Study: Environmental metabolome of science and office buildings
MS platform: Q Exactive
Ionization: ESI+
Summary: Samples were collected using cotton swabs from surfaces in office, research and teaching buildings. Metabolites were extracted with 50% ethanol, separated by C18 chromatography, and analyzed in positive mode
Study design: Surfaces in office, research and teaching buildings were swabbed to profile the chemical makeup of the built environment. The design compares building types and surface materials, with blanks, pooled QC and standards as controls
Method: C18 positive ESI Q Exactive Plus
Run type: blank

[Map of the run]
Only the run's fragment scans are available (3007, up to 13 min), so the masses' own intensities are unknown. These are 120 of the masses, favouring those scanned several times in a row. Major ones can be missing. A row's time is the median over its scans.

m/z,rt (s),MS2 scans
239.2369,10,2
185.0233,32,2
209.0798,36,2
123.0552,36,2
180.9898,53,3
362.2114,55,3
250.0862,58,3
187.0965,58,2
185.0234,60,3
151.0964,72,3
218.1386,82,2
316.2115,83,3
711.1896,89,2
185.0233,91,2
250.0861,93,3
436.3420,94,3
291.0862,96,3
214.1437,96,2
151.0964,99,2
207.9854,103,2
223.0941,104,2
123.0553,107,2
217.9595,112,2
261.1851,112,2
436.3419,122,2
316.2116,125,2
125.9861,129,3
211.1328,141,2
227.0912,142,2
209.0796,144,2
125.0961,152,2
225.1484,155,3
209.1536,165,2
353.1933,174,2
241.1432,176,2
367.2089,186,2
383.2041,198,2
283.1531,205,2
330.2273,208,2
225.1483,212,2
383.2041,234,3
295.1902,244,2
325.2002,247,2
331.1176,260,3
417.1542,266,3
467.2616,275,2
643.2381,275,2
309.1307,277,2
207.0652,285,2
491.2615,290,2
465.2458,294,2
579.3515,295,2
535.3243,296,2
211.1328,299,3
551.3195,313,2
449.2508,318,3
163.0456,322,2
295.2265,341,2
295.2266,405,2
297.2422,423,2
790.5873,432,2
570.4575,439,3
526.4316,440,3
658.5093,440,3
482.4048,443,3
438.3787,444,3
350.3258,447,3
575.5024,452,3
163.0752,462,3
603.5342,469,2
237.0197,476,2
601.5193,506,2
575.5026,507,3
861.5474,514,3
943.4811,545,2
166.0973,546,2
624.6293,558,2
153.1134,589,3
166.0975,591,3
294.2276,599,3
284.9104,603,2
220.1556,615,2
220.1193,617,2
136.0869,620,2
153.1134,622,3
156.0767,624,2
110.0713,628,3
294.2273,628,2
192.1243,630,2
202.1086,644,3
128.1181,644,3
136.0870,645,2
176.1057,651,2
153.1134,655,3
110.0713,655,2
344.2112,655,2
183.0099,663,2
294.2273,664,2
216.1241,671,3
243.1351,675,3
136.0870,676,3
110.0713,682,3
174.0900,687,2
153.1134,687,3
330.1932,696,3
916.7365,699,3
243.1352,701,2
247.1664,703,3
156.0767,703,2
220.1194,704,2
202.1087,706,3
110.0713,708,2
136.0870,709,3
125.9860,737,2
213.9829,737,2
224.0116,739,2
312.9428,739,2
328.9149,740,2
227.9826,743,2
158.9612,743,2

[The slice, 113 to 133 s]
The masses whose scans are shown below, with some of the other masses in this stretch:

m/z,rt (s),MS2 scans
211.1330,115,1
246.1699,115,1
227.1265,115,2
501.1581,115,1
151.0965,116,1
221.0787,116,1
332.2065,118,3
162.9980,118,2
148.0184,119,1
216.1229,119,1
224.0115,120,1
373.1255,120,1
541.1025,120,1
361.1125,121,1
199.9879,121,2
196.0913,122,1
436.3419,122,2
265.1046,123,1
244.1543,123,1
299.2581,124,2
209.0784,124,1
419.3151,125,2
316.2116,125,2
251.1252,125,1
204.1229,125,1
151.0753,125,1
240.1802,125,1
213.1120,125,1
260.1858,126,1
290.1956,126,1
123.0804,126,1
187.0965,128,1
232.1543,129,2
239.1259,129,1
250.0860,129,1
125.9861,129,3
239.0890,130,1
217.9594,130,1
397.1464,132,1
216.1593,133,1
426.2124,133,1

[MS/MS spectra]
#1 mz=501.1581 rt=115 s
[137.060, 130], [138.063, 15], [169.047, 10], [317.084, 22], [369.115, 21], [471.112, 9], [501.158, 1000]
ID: [M+Na]+ of C20H30O13; a weak lead is Kelampayoside A, COc1cc(OC2OC(COC3OCC(O)(CO)C3O)C(O)C(O)C2O)cc(OC)c1OC or something close to it. Confidence 0.62.
Structure candidates for C20H30O13 [M+Na]+, most likely first:
  Kelampayoside A, COc1cc(OC2OC(COC3OCC(O)(CO)C3O)C(O)C(O)C2O)cc(OC)c1OC, p=0.10
  COc1cc(OC2OC(COC3OCC(O)C(O)C3O)C(O)C(O)C2O)cc(OC)c1OC, p=0.05
  not listed, p=0.85
Peak assignments:
  137.060 C8H9O2+
  169.047 C6H10NaO4+
  317.084 C11H18NaO9+
  369.115 C15H22NaO9+
  471.112 C18H24NaO13+ loss of C2H6
  501.158 C20H30NaO13+ (precursor)

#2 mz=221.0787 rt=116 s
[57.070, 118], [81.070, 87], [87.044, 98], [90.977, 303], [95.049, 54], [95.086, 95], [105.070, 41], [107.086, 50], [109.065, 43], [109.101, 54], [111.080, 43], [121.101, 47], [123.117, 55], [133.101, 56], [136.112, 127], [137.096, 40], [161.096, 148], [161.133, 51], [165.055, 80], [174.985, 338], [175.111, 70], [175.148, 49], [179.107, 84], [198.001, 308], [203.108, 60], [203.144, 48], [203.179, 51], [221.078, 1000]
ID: Best ion formula, uncertain: C10H14NaO4+. This scan alone may not settle the call.

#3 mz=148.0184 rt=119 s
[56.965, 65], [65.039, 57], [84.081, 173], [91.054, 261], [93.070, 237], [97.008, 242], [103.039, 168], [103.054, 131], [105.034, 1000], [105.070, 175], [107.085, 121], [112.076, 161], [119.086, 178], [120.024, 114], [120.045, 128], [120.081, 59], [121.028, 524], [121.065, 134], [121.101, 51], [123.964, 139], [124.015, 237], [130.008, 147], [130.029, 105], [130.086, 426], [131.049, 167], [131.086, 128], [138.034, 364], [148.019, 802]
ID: Precursor loses H2O to 130.008, CO to 120.024. By mass alone: 103.039 C4H7O3+.

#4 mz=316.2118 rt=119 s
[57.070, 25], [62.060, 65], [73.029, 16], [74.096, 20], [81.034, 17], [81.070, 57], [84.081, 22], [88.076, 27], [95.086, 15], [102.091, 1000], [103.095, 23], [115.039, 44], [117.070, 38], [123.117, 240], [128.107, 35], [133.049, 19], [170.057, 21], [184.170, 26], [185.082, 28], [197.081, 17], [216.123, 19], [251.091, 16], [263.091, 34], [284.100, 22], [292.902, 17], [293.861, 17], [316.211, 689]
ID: Ion C16H30NO5+, likely [M+H]+ of C16H29NO5; structure open. Confidence 0.89.
Structure candidates for C16H29NO5 [M+H]+, most likely first:
  COC(=O)CCC(=O)OCCN1C(C)(C)CC(O)CC1(C)C, p=0.11
  CC1(C)CC(OC(=O)CCCC(=O)O)CC(C)(C)N1CCO (in silico), p=0.03
  COC(=O)CCC(=O)OC1CC(C)(C)N(CCO)C(C)(C)C1 (in silico), p=0.03
  not listed, p=0.83
Peak assignments:
  62.060 C2H8NO+
  81.070 C6H9+
  102.091 C5H12NO+
  115.039 C5H7O3+
  123.117 C9H15+
  316.211 C16H30NO5+ (precursor)

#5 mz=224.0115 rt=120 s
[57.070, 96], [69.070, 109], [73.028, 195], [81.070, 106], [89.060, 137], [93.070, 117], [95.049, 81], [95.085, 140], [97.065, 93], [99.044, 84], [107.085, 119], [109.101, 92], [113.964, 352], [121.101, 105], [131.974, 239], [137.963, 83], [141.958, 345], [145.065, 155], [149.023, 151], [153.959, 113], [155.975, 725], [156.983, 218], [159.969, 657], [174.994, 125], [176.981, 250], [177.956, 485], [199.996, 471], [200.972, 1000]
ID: Likely iron adduct ion: FeC7H10N3O2+. This scan alone may not settle the call. Confidence 0.85.

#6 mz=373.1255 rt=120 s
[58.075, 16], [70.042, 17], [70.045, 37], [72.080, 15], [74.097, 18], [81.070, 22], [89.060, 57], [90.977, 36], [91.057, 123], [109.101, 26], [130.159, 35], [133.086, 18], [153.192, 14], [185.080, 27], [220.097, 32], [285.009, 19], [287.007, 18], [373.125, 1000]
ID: By mass alone: 133.086 C6H13O3+, 130.159 C8H20N+, 109.101 C8H13+, 89.060 C4H9O2+, 81.070 C6H9+, 74.097 C4H12N+, 72.080 C4H10N+. Commonly read as 89.060 (polyethylene glycol unit), though other structures fit.

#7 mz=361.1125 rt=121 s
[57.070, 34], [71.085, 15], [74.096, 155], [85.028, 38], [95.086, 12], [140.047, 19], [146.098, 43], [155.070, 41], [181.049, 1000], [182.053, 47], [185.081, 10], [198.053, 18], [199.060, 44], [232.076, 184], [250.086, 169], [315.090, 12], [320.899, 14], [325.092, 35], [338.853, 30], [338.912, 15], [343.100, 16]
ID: Ion C15H21O10+, likely [M+H]+ of C15H20O10; structure open. Confidence 0.76.
Peak assignments:
  155.070 C8H11O3+
  181.049 C9H9O4+
  199.060 C9H11O5+

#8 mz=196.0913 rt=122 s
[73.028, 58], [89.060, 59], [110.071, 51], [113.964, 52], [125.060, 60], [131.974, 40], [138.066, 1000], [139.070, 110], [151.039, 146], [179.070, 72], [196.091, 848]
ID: By mass alone: 110.071 C5H8N3+.

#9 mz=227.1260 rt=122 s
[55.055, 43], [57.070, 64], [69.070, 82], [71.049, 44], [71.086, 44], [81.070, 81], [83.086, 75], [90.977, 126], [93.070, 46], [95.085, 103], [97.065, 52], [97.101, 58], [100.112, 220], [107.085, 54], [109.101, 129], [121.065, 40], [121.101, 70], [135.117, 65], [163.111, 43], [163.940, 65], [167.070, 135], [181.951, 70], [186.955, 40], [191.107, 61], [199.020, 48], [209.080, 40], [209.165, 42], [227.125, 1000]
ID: Best ion formula, uncertain: C10H20NaO4+. The call may need more than this one scan. Confidence 0.66.
Peak assignments:
  55.055 C4H7+
  57.070 C4H9+
  69.070 C5H9+
  71.049 C4H7O+
  71.086 C5H11+
  81.070 C6H9+
  83.086 C6H11+
  93.070 C7H9+
  95.085 C7H11+
  97.065 C6H9O+
  97.101 C7H13+
  107.085 C8H11+
  109.101 C8H13+
  121.065 C8H9O+
  135.117 C10H15+
  227.125 C10H20NaO4+ (precursor)

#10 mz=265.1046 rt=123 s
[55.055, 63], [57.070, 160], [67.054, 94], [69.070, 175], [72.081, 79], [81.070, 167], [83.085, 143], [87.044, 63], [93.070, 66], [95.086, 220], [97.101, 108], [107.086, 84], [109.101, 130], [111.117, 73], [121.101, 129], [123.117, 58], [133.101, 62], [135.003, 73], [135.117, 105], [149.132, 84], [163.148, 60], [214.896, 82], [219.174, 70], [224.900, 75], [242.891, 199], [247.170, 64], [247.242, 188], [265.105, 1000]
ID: By mass alone: 135.117 C10H15+, 133.101 C10H13+, 123.117 C9H15+, 111.117 C8H15+, 109.101 C8H13+, 107.086 C8H11+, 97.101 C7H13+, 95.086 C7H11+, 93.070 C7H9+, 87.044 C4H7O2+, 83.085 C6H11+, 81.070 C6H9+, 72.081 C4H10N+, 69.070 C5H9+, 67.054 C5H7+, 57.070 C4H9+, 55.055 C4H7+.

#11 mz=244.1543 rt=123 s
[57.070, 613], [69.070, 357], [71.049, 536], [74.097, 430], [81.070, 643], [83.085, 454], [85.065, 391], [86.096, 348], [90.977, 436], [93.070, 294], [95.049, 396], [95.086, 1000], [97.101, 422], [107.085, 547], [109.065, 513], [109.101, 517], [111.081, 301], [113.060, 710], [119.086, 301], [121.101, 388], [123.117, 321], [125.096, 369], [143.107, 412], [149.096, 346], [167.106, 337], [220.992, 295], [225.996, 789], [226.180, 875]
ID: Ion formula C12H22NO4+; adduct and structure open. Confidence 1.00.
Peak assignments:
  57.070 C4H9+
  69.070 C5H9+
  71.049 C4H7O+
  81.070 C6H9+
  83.085 C6H11+
  85.065 C5H9O+
  93.070 C7H9+
  95.049 C6H7O+
  95.086 C7H11+
  97.101 C7H13+
  107.085 C8H11+
  109.065 C7H9O+
  109.101 C8H13+
  111.081 C7H11O+
  113.060 C6H9O2+
  119.086 C9H11+
  123.117 C9H15+
  125.096 C8H13O+
  143.107 C8H15O2+
  149.096 C10H13O+
  167.106 C10H15O2+ loss of C2H7NO2

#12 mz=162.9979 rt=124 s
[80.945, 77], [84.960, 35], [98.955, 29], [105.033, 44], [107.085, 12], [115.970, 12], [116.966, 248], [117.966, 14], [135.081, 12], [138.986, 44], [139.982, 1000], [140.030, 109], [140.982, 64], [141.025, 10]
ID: Reads as inorganic or metal-containing ion. Confidence 0.80.

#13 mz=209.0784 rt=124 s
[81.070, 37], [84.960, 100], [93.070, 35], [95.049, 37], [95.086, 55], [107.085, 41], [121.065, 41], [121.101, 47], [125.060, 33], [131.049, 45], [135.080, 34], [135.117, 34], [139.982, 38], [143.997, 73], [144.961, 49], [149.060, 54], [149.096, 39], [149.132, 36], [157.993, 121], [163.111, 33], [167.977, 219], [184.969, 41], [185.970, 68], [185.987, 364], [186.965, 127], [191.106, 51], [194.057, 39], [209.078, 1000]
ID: Ion formula C9H14NaO4+; adduct and structure open. This ion alone may not settle the call.

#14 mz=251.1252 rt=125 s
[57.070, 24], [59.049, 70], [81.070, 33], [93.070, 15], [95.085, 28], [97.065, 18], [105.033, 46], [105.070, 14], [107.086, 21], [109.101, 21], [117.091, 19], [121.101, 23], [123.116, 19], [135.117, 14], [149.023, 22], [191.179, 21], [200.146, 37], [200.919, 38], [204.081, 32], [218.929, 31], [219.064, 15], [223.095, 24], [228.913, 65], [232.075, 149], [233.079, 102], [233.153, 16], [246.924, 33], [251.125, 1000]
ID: Best ion formula, uncertain: C12H20NaO4+.

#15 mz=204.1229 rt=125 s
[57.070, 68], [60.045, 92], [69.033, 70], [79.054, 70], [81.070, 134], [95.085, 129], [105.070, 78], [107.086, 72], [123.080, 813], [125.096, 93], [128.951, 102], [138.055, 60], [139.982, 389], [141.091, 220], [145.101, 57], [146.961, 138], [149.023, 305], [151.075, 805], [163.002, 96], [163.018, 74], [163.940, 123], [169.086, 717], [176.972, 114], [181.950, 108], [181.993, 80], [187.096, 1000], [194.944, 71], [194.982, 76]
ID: Ion C9H18NO4+, likely [M+NH4]+ of C9H14O4; structure open. Confidence 0.96.
Peak assignments:
  57.070 C4H9+
  69.033 C4H5O+
  79.054 C6H7+
  81.070 C6H9+
  95.085 C7H11+
  105.070 C8H9+
  107.086 C8H11+
  123.080 C8H11O+
  125.096 C8H13O+ loss of CH5NO3
  141.091 C8H13O2+ loss of CH5NO2
  151.075 C9H11O2+ loss of 2 H2O + NH3
  169.086 C9H13O3+ loss of H2O + NH3
  187.096 C9H15O4+ loss of NH3

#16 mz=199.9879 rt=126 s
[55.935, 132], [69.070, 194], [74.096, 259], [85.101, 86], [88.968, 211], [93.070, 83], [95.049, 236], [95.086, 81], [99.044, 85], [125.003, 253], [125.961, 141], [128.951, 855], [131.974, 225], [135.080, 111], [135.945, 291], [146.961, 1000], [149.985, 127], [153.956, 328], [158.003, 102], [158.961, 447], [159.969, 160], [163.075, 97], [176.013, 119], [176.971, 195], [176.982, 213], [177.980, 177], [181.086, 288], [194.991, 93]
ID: Reads as inorganic or metal-containing ion. Confidence 0.80.

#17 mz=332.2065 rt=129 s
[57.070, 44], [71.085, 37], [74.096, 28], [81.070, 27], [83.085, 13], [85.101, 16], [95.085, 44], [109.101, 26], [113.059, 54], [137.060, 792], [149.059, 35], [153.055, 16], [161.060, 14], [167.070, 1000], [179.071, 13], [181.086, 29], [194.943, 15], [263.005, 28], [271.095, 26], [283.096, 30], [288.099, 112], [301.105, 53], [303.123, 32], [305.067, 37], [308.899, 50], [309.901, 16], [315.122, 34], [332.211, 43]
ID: Ion C16H30NO6+, likely [M+NH4]+ of C16H26O6; structure open. This scan alone may not settle the call. Confidence 0.72.
Peak assignments:
  57.070 C4H9+
  95.085 C7H11+
  113.059 C6H9O2+
  137.060 C8H9O2+
  167.070 C9H11O3+

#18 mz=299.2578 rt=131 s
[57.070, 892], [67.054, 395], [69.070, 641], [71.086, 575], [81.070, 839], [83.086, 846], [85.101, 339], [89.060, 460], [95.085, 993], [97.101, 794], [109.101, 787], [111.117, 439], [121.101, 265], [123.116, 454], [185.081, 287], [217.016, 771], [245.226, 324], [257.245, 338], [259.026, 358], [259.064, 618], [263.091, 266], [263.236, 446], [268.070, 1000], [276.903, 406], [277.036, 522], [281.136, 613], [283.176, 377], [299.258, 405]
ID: Ion formula C18H35O3+; adduct and structure open. Confidence 1.00.
Peak assignments:
  57.070 C4H9+
  67.054 C5H7+
  69.070 C5H9+
  71.086 C5H11+
  81.070 C6H9+
  83.086 C6H11+
  85.101 C6H13+
  95.085 C7H11+
  97.101 C7H13+
  109.101 C8H13+
  111.117 C8H15+
  123.116 C9H15+
  245.226 C18H29+ loss of 3 H2O
  263.236 C18H31O+ loss of 2 H2O
  299.258 C18H35O3+ (precursor)

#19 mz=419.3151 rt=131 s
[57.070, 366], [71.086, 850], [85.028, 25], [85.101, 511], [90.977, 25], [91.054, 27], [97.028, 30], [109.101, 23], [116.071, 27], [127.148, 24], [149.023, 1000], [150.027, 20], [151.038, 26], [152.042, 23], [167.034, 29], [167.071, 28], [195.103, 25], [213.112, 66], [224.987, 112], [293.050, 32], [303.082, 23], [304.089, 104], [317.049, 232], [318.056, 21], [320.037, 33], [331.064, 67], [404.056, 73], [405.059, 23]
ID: Ion C26H43O4+, likely [M+H]+ of C26H42O4; structure open. Confidence 0.95.
Peak assignments:
  57.070 C4H9+
  71.086 C5H11+
  85.101 C6H13+
  149.023 C8H5O3+
  213.112 C11H17O4+

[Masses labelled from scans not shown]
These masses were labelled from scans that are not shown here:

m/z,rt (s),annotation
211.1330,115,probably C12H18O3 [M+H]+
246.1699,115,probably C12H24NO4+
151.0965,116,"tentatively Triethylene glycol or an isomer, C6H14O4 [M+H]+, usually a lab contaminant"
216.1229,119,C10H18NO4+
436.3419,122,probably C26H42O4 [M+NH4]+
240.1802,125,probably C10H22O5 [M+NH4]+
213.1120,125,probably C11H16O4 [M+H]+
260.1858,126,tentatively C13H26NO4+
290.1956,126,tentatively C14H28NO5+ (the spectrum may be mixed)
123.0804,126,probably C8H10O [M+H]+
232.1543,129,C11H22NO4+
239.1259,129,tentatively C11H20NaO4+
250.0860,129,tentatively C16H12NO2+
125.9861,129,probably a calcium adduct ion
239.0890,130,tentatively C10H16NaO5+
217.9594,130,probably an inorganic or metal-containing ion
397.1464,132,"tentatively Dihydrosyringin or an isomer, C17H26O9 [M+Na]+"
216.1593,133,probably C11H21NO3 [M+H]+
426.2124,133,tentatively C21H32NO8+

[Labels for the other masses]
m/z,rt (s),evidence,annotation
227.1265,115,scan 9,tentatively C10H20NaO4+
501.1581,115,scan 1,"tentatively Kelampayoside A or an isomer, C20H30O13 [M+Na]+"
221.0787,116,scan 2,tentatively C10H14NaO4+
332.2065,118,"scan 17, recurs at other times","probably C16H26O6 [M+NH4]+ (perhaps background, or a peak's tail)"
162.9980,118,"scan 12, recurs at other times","probably an inorganic or metal-containing ion (perhaps background, or a peak's tail)"
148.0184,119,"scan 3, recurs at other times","no label (perhaps background, or a peak's tail)"
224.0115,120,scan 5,probably an iron adduct ion
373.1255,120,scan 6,no label
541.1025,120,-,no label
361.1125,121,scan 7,probably C15H20O10 [M+H]+
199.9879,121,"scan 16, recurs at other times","probably an inorganic or metal-containing ion (perhaps background, or a peak's tail)"
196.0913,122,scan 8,no label
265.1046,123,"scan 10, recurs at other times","no label (perhaps background, or a peak's tail)"
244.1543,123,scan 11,C12H22NO4+
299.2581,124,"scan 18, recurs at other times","C18H35O3+ (perhaps background, or a peak's tail)"
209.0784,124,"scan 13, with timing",probably [M+Na]+ of the molecule that gives 204.1229 (C9H14O4)
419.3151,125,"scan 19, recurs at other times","probably C26H42O4 [M+H]+ (perhaps background, or a peak's tail)"
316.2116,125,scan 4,probably C16H29NO5 [M+H]+
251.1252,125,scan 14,tentatively C12H20NaO4+
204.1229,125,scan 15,probably C9H14O4 [M+NH4]+
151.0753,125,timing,probably [M+H-2H2O]+ of the molecule that gives 204.1229 (C9H14O4)
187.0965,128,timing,probably [M+H]+ of the molecule that gives 204.1229 (C9H14O4)

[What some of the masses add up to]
- At 125 s, 4 masses probably come from one molecule, C9H14O4: 204.1229 [M+NH4]+, 187.0965 [M+H]+, 209.0784 [M+Na]+ and 151.0753 [M+H-2H2O]+.